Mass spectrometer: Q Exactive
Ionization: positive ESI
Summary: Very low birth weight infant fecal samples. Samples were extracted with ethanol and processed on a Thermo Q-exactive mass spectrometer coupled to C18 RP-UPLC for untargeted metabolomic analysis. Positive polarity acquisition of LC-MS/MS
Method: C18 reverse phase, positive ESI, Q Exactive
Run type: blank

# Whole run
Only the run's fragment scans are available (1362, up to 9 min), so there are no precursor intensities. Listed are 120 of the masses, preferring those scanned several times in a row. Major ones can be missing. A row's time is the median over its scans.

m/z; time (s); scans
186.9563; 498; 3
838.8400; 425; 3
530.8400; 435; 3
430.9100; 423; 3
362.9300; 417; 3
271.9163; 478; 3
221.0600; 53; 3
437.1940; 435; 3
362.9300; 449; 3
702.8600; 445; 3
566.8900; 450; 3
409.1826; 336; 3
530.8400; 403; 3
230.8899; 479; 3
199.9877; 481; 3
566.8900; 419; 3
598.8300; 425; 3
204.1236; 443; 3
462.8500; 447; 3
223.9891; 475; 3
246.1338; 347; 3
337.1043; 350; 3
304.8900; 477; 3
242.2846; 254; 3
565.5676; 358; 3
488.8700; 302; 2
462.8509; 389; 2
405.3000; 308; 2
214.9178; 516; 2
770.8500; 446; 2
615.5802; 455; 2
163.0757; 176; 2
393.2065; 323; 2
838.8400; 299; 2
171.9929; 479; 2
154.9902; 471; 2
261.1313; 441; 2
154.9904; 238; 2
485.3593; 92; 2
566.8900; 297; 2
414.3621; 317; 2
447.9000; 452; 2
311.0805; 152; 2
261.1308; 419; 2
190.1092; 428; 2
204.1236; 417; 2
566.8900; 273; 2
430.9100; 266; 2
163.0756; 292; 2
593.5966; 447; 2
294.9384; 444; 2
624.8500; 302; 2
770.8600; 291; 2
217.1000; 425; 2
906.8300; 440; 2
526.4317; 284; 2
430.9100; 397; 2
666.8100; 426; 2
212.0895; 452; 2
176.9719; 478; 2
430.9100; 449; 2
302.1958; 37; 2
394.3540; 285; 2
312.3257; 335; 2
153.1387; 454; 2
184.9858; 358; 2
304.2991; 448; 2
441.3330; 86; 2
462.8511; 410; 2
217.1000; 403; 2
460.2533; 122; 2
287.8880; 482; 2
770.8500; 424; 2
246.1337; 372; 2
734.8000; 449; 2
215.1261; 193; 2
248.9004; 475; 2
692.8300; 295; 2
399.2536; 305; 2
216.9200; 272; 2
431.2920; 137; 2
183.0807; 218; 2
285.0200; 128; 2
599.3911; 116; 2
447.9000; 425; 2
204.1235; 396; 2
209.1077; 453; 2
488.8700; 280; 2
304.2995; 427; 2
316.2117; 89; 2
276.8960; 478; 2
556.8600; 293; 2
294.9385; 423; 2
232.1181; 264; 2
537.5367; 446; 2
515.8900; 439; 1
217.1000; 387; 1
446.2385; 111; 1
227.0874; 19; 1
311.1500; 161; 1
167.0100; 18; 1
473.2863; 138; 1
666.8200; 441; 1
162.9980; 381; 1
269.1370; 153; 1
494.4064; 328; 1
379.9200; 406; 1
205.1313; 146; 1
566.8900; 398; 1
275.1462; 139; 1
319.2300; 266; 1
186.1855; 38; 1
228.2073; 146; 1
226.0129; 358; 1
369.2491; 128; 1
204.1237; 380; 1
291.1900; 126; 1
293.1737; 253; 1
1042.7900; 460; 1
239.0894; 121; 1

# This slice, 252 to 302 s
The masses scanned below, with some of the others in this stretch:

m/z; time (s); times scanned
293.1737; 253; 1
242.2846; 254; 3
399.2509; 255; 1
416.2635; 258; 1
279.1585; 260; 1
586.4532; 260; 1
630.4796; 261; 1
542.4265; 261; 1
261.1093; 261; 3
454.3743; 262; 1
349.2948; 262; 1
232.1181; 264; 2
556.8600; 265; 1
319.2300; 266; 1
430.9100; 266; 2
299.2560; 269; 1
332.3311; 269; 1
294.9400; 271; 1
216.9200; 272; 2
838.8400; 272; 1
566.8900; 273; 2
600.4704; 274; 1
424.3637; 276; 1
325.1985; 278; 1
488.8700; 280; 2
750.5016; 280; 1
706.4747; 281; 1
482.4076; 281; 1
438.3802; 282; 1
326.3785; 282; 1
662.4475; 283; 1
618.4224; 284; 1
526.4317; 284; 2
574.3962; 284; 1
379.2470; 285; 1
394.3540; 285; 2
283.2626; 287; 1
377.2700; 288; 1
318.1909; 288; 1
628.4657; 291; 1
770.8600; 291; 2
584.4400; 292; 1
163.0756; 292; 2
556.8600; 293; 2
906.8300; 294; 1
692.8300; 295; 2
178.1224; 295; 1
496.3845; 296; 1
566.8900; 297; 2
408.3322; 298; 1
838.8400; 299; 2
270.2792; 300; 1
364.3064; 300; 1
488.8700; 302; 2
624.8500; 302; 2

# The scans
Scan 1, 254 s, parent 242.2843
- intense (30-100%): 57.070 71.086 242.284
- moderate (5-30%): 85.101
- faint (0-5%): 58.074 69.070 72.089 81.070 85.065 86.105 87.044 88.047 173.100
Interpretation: The ion is C16H36N+. Class: Organonitrogen compounds.
Peak assignments: 57.070 = C4H9+; 71.086 = C5H11+; 85.101 = C6H13+; 242.284 = C16H36N+ (precursor)

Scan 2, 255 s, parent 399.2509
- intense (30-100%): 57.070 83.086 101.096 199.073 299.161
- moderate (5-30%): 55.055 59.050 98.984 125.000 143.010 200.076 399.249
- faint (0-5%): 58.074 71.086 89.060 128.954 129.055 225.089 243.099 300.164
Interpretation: C18H39O7P, seen as [M+H]+; assigned to Tri(butoxyethyl)phosphate, CCCCOCCOP(=O)(OCCOCCCC)OCCOCCCC. Class: Organic phosphoric acids and derivatives.
Chance of each structure for C18H39O7P [M+H]+: 97% Tri(butoxyethyl)phosphate, CCCCOCCOP(=O)(OCCOCCCC)OCCOCCCC; 3% something else
Peak assignments: 55.055 = C4H7+; 57.070 = C4H9+ from *CCCC; 59.050 = C3H7O+; 83.086 = C6H11+; 98.984 = H4O4P+; 101.096 = C6H13O+ from *CCOCCCC; 125.000 = C2H6O4P+; 143.010 = C2H8O5P+; 199.073 = C6H16O5P+; 299.161 = C12H28O6P+ from *OP(=O)(OCCOCCCC)OCCOCCCC; 399.249 = C18H40O7P+ (precursor)

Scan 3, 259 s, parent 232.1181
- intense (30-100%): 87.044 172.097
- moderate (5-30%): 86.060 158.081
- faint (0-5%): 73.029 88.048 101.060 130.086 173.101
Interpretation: Ion C10H18NO5+, likely [M+H]+ of C10H17NO5; structure open. Class: Carboxylic acids and derivatives.
Chance of each structure for C10H17NO5 [M+H]+: 32% 2-[acetyl(2-acetyloxyethyl)amino]ethyl acetate, CC(=O)OCCN(CCOC(C)=O)C(C)=O; 68% something else
Peak assignments: 86.060 = C4H8NO+; 87.044 = C4H7O2+; 158.081 = C7H12NO3+ (C3H6O2 lost); 172.097 = C8H14NO3+ (C2H4O2 lost)

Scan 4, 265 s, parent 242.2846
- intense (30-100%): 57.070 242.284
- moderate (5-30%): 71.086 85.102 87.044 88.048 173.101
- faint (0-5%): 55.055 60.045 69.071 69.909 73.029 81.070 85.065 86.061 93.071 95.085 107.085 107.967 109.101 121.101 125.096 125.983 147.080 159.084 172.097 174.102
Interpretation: The ion is C16H36N+. Class: Organonitrogen compounds.
Peak assignments: 55.055 = C4H7+; 57.070 = C4H9+; 69.071 = C5H9+; 71.086 = C5H11+; 85.102 = C6H13+; 242.284 = C16H36N+ (precursor)

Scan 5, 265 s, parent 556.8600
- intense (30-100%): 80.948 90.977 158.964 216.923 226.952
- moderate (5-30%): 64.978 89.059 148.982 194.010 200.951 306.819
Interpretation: Likely inorganic or metal-containing ion.

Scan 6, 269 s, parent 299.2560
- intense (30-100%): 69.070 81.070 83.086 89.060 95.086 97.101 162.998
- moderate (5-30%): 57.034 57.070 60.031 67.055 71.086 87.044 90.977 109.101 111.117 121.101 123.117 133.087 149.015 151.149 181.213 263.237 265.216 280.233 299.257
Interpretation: The ion is C18H35O3+.
Peak assignments: 57.034 = C3H5O+; 57.070 = C4H9+; 67.055 = C5H7+; 69.070 = C5H9+; 71.086 = C5H11+; 81.070 = C6H9+; 83.086 = C6H11+; 87.044 = C4H7O2+; 95.086 = C7H11+; 97.101 = C7H13+; 109.101 = C8H13+; 111.117 = C8H15+; 121.101 = C9H13+; 123.117 = C9H15+; 151.149 = C11H19+; 263.237 = C18H31O+ (2 H2O lost); 265.216 = C17H29O2+; 299.257 = C18H35O3+ (precursor)

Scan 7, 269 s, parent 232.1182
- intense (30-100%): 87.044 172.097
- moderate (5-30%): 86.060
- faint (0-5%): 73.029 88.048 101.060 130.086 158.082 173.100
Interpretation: Ion C10H18NO5+, likely [M+H]+ of C10H17NO5; structure open. Class: Carboxylic acids and derivatives.
Chance of each structure for C10H17NO5 [M+H]+: 32% 2-[acetyl(2-acetyloxyethyl)amino]ethyl acetate, CC(=O)OCCN(CCOC(C)=O)C(C)=O; 68% something else
Peak assignments: 86.060 = C4H8NO+; 87.044 = C4H7O2+; 158.082 = C7H12NO3+ (C3H6O2 lost); 172.097 = C8H14NO3+ (C2H4O2 lost)

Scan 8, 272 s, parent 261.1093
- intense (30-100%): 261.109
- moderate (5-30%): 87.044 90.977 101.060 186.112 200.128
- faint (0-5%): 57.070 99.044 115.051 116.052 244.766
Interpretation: Ion C13H18NaO4+, likely [M+Na]+ of C13H18O4; structure open. This ion alone may not settle the call.
Peak assignments: 57.070 = C4H9+; 87.044 = C4H7O2+; 99.044 = C5H7O2+; 101.060 = C5H9O2+; 261.109 = C13H18NaO4+ (precursor)

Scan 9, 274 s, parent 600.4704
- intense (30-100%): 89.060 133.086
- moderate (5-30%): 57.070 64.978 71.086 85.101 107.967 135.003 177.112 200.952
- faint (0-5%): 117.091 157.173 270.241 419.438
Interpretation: [M+NH4]+, C30H62O10, CCCCCCCCCCCCOCCOCCOCCOCCOCCOCCOCCOCCOCCO, Polidocanol [level 2] The spectrum does not place double bonds or branches. (Organic oxygen compounds / Organooxygen compounds).
Peak assignments: 57.070 = C4H9+; 71.086 = C5H11+; 85.101 = C6H13+; 89.060 = C4H9O2+; 117.091 = C6H13O2+; 133.086 = C6H13O3+; 177.112 = C8H17O4+

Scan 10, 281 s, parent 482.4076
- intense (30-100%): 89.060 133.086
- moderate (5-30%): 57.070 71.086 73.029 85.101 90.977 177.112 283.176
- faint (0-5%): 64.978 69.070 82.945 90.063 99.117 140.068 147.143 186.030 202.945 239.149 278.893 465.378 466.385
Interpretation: Ion C25H56NO7+, likely [M+NH4]+ of C25H52O7; structure open. Class: Organooxygen compounds.
Peak assignments: 57.070 = C4H9+; 71.086 = C5H11+; 73.029 = C3H5O2+; 85.101 = C6H13+; 283.176 = C12H27O7+; 465.378 = C25H53O7+ (NH3 lost)

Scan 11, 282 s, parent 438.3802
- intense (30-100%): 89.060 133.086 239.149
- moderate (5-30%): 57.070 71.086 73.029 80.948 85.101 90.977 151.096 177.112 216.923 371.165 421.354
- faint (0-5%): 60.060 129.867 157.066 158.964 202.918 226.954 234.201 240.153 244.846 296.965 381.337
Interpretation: Ion C23H52NO6+, likely [M+NH4]+ of C23H48O6; structure open. Class: Organooxygen compounds.
Peak assignments: 57.070 = C4H9+; 71.086 = C5H11+; 73.029 = C3H5O2+; 85.101 = C6H13+; 151.096 = C6H15O4+; 239.149 = C10H23O6+; 421.354 = C23H49O6+ (NH3 lost)

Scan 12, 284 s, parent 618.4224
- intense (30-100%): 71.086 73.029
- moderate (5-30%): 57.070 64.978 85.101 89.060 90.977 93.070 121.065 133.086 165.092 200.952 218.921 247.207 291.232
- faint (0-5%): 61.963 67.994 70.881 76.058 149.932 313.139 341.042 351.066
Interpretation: Ion formula probably C32H60NO10+.
Chance of each structure for C32H56O10 [M+NH4]+: 10% CCCCCCCCCc1ccc(OCCOCCOCCOCCOCCOCCOCCOCCOC=O)cc1 (in silico); 4% CCCCCCCCCc1ccc(OCCOCCOCCOCCOCCOCCOCCOCCC(=O)O)cc1; 86% something else
Peak assignments: 57.070 = C4H9+; 71.086 = C5H11+; 73.029 = C3H5O2+; 85.101 = C6H13+; 89.060 = C4H9O2+; 93.070 = C7H9+; 121.065 = C8H9O+; 133.086 = C6H13O3+; 165.092 = C10H13O2+; 247.207 = C17H27O+; 291.232 = C19H31O2+

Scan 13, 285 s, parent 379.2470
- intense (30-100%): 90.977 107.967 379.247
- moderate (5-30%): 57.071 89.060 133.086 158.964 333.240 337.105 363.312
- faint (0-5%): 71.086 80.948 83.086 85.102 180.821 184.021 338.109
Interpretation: Mass differences fit CH2O2 to 333.240. Fragments with one fitting formula: 89.060 C4H9O2+, 85.102 C6H13+, 83.086 C6H11+, 71.086 C5H11+, 57.071 C4H9+. Often a marker: 89.060 (polyethylene glycol unit); isomers are possible.

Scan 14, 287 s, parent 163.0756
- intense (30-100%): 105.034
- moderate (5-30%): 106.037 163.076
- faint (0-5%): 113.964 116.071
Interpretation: The ion is C10H11O2+. Possibly formed in the source.
Peak assignments: 105.034 = C7H5O+ (C3H6O lost); 163.076 = C10H11O2+ (precursor)

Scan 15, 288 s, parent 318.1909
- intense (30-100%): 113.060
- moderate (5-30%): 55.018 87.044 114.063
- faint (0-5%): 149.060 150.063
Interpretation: Ion C15H28NO6+, likely [M+NH4]+ of C15H24O6; structure open.
Chance of each structure for C15H24O6 [M+NH4]+: 23% 2-[2-(2-prop-2-enoyloxypropoxy)propoxy]propyl prop-2-enoate, C=CC(=O)OCC(C)OCC(C)OCC(C)OC(=O)C=C; 13% C=CC(=O)OCC(C)OCC(C)OC(C)COC(=O)C=C; 8% C=CC(=O)OC(C)COCC(C)OCC(C)OC(=O)C=C; 3% C=CC(=O)OCC(C)OC(C)COCC(C)OC(=O)C=C; 3% 3-[3-(3-prop-2-enoyloxypropoxy)propoxy]propyl prop-2-enoate, C=CC(=O)OCCCOCCCOCCCOC(=O)C=C; 50% something else
Peak assignments: 55.018 = C3H3O+; 87.044 = C4H7O2+; 113.060 = C6H9O2+

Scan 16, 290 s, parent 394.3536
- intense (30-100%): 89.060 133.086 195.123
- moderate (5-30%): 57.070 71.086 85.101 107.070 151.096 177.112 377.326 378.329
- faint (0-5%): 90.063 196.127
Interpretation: Ion C21H48NO5+, likely [M+NH4]+ of C21H44O5; structure open. Class: Organooxygen compounds.
Peak assignments: 57.070 = C4H9+; 71.086 = C5H11+; 85.101 = C6H13+; 107.070 = C4H11O3+; 151.096 = C6H15O4+; 195.123 = C8H19O5+; 377.326 = C21H45O5+ (NH3 lost)

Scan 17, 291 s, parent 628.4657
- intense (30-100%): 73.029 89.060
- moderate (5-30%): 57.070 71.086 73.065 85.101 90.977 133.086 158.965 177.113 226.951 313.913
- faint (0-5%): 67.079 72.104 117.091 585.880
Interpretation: Ion C31H66NO11+, likely [M+NH4]+ of C31H62O11; structure open.
Peak assignments: 57.070 = C4H9+; 71.086 = C5H11+; 73.029 = C3H5O2+; 73.065 = C4H9O+; 85.101 = C6H13+; 89.060 = C4H9O2+; 117.091 = C6H13O2+; 133.086 = C6H13O3+; 177.113 = C8H17O4+

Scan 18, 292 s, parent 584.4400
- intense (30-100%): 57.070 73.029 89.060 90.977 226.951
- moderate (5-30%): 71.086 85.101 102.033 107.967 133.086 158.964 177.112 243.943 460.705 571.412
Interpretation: Ion C29H62NO10+, likely [M+NH4]+ of C29H58O10; structure open. Class: Carboxylic acids and derivatives.
Chance of each structure for C29H58O10 [M+NH4]+: 7% CCCCCCCCCCCC1OCC(COCCOCCOCCOCCOCCOCCOCCO)O1; 6% CCCCCCCCCCCCOCCOCCOCCOCCOCCOCCOCCOCCOC=O (in silico); 4% CCCCCCCCCCOCCOCCOCCOCCOCCOCCOCCOCCC(=O)OCC; 83% something else
Peak assignments: 57.070 = C4H9+; 71.086 = C5H11+; 73.029 = C3H5O2+; 85.101 = C6H13+; 89.060 = C4H9O2+; 133.086 = C6H13O3+; 177.112 = C8H17O4+

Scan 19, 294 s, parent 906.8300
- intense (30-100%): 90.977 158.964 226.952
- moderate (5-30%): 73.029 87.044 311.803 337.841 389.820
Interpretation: Fragments with one fitting formula: 87.044 C4H7O2+, 73.029 C3H5O2+.

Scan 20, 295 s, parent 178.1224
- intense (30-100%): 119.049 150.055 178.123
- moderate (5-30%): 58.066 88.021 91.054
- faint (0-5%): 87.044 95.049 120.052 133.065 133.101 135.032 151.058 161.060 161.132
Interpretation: Ion C11H16NO+, likely [M+H]+ of C11H15NO; structure open.
Peak assignments: 58.066 = C3H8N+; 91.054 = C7H7+ (C4H9NO lost); 95.049 = C6H7O+ (C5H9N lost); 119.049 = C8H7O+ (C3H9N lost); 133.065 = C9H9O+ (C2H7N lost); 133.101 = C10H13+ (CH3NO lost); 178.123 = C11H16NO+ (precursor)

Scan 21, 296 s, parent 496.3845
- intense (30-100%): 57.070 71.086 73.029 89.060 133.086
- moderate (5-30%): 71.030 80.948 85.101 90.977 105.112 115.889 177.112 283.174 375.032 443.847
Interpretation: Ion C25H54NO8+, likely [M+NH4]+ of C25H50O8; structure open. Class: Carboxylic acids and derivatives.
Chance of each structure for C25H50O8 [M+NH4]+: 18% CCCCCCCCCCCCOCCOCCOCCOCCOCCOCCOC=O (in silico); 82% something else
Peak assignments: 57.070 = C4H9+; 71.086 = C5H11+; 73.029 = C3H5O2+; 85.101 = C6H13+; 89.060 = C4H9O2+; 133.086 = C6H13O3+; 177.112 = C8H17O4+; 283.174 = C12H27O7+

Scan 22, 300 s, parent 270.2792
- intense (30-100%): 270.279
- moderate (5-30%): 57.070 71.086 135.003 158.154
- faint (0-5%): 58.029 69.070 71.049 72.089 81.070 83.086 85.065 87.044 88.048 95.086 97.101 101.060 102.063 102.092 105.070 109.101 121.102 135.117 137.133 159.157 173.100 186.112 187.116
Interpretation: Ion C17H36NO+, likely [M+H]+ of C17H35NO; structure open.
Chance of each structure for C17H35NO [M+H]+: 28% N,N-bis(2-ethylhexyl)formamide, CCCCC(CC)CN(C=O)CC(CC)CCCC; 6% N,N-dioctylformamide, CCCCCCCCN(C=O)CCCCCCCC; 4% N-octylnonanamide, CCCCCCCCNC(=O)CCCCCCCC; 62% something else
Peak assignments: 57.070 = C4H9+; 69.070 = C5H9+; 71.086 = C5H11+; 81.070 = C6H9+; 85.065 = C5H9O+; 95.086 = C7H11+; 97.101 = C7H13+; 109.101 = C8H13+; 158.154 = C9H20NO+; 270.279 = C17H36NO+ (precursor)

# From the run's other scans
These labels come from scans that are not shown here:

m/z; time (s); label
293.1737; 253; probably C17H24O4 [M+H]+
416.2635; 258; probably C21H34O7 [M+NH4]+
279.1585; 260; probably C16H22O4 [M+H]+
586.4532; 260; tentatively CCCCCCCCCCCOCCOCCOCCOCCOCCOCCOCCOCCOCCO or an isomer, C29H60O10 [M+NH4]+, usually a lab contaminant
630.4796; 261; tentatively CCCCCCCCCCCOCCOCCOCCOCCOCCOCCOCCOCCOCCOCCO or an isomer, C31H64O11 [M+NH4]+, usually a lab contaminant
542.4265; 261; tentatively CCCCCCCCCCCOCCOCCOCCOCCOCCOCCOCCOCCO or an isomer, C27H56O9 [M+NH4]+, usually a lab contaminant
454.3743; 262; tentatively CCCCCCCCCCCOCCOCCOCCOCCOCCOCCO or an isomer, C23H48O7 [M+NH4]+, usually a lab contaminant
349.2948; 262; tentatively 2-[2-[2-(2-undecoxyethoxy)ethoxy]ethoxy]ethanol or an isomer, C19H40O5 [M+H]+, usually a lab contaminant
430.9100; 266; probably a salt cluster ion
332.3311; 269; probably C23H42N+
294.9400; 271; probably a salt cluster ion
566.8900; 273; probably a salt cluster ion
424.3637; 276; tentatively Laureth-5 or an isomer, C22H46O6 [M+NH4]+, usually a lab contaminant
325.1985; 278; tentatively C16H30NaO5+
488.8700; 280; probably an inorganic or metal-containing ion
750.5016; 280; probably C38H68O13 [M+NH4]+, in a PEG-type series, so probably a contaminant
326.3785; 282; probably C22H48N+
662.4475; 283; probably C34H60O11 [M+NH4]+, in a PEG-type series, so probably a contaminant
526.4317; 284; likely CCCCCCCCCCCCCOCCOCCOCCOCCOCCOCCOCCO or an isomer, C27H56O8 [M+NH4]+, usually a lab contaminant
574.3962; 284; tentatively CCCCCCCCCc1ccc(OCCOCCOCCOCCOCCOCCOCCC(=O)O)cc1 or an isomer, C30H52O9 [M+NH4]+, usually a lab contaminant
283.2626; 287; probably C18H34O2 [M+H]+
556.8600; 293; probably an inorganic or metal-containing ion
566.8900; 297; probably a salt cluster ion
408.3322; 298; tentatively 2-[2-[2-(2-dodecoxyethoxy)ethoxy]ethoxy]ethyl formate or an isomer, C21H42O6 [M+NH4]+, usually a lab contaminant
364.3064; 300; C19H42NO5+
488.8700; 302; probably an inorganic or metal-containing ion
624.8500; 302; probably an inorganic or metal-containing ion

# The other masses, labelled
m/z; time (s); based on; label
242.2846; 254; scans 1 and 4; C16H36N+
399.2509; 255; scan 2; Tri(butoxyethyl)phosphate, C18H39O7P [M+H]+, usually a lab contaminant
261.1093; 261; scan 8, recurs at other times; probably C13H18O4 [M+Na]+ (perhaps background, or a peak's tail)
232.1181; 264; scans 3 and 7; probably C10H17NO5 [M+H]+
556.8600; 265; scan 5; probably an inorganic or metal-containing ion
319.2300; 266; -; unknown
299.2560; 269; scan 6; C18H35O3+
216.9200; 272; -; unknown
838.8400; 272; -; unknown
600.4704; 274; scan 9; putatively Polidocanol or an isomer, C30H62O10 [M+NH4]+, usually a lab contaminant
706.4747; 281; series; probably an ethoxylated polymer, in a series 44.026 Da apart in neutral mass
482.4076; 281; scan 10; probably C25H52O7 [M+NH4]+, in a PEG-type series, so probably a contaminant
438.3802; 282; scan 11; probably C23H48O6 [M+NH4]+, in a PEG-type series, so probably a contaminant
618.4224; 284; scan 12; tentatively C32H60NO10+, in a PEG-type series, so probably a contaminant
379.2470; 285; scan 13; unknown
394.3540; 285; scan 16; probably C21H44O5 [M+NH4]+, in a PEG-type series, so probably a contaminant
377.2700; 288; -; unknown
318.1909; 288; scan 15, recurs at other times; probably C15H24O6 [M+NH4]+ (perhaps background, or a peak's tail)
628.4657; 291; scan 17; probably C31H62O11 [M+NH4]+
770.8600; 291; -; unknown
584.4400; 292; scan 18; probably C29H58O10 [M+NH4]+
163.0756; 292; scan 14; C10H11O2+
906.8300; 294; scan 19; unknown
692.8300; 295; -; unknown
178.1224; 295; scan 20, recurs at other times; probably C11H15NO [M+H]+ (perhaps background, or a peak's tail)
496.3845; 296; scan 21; probably C25H50O8 [M+NH4]+
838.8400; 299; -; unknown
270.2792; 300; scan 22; probably C17H35NO [M+H]+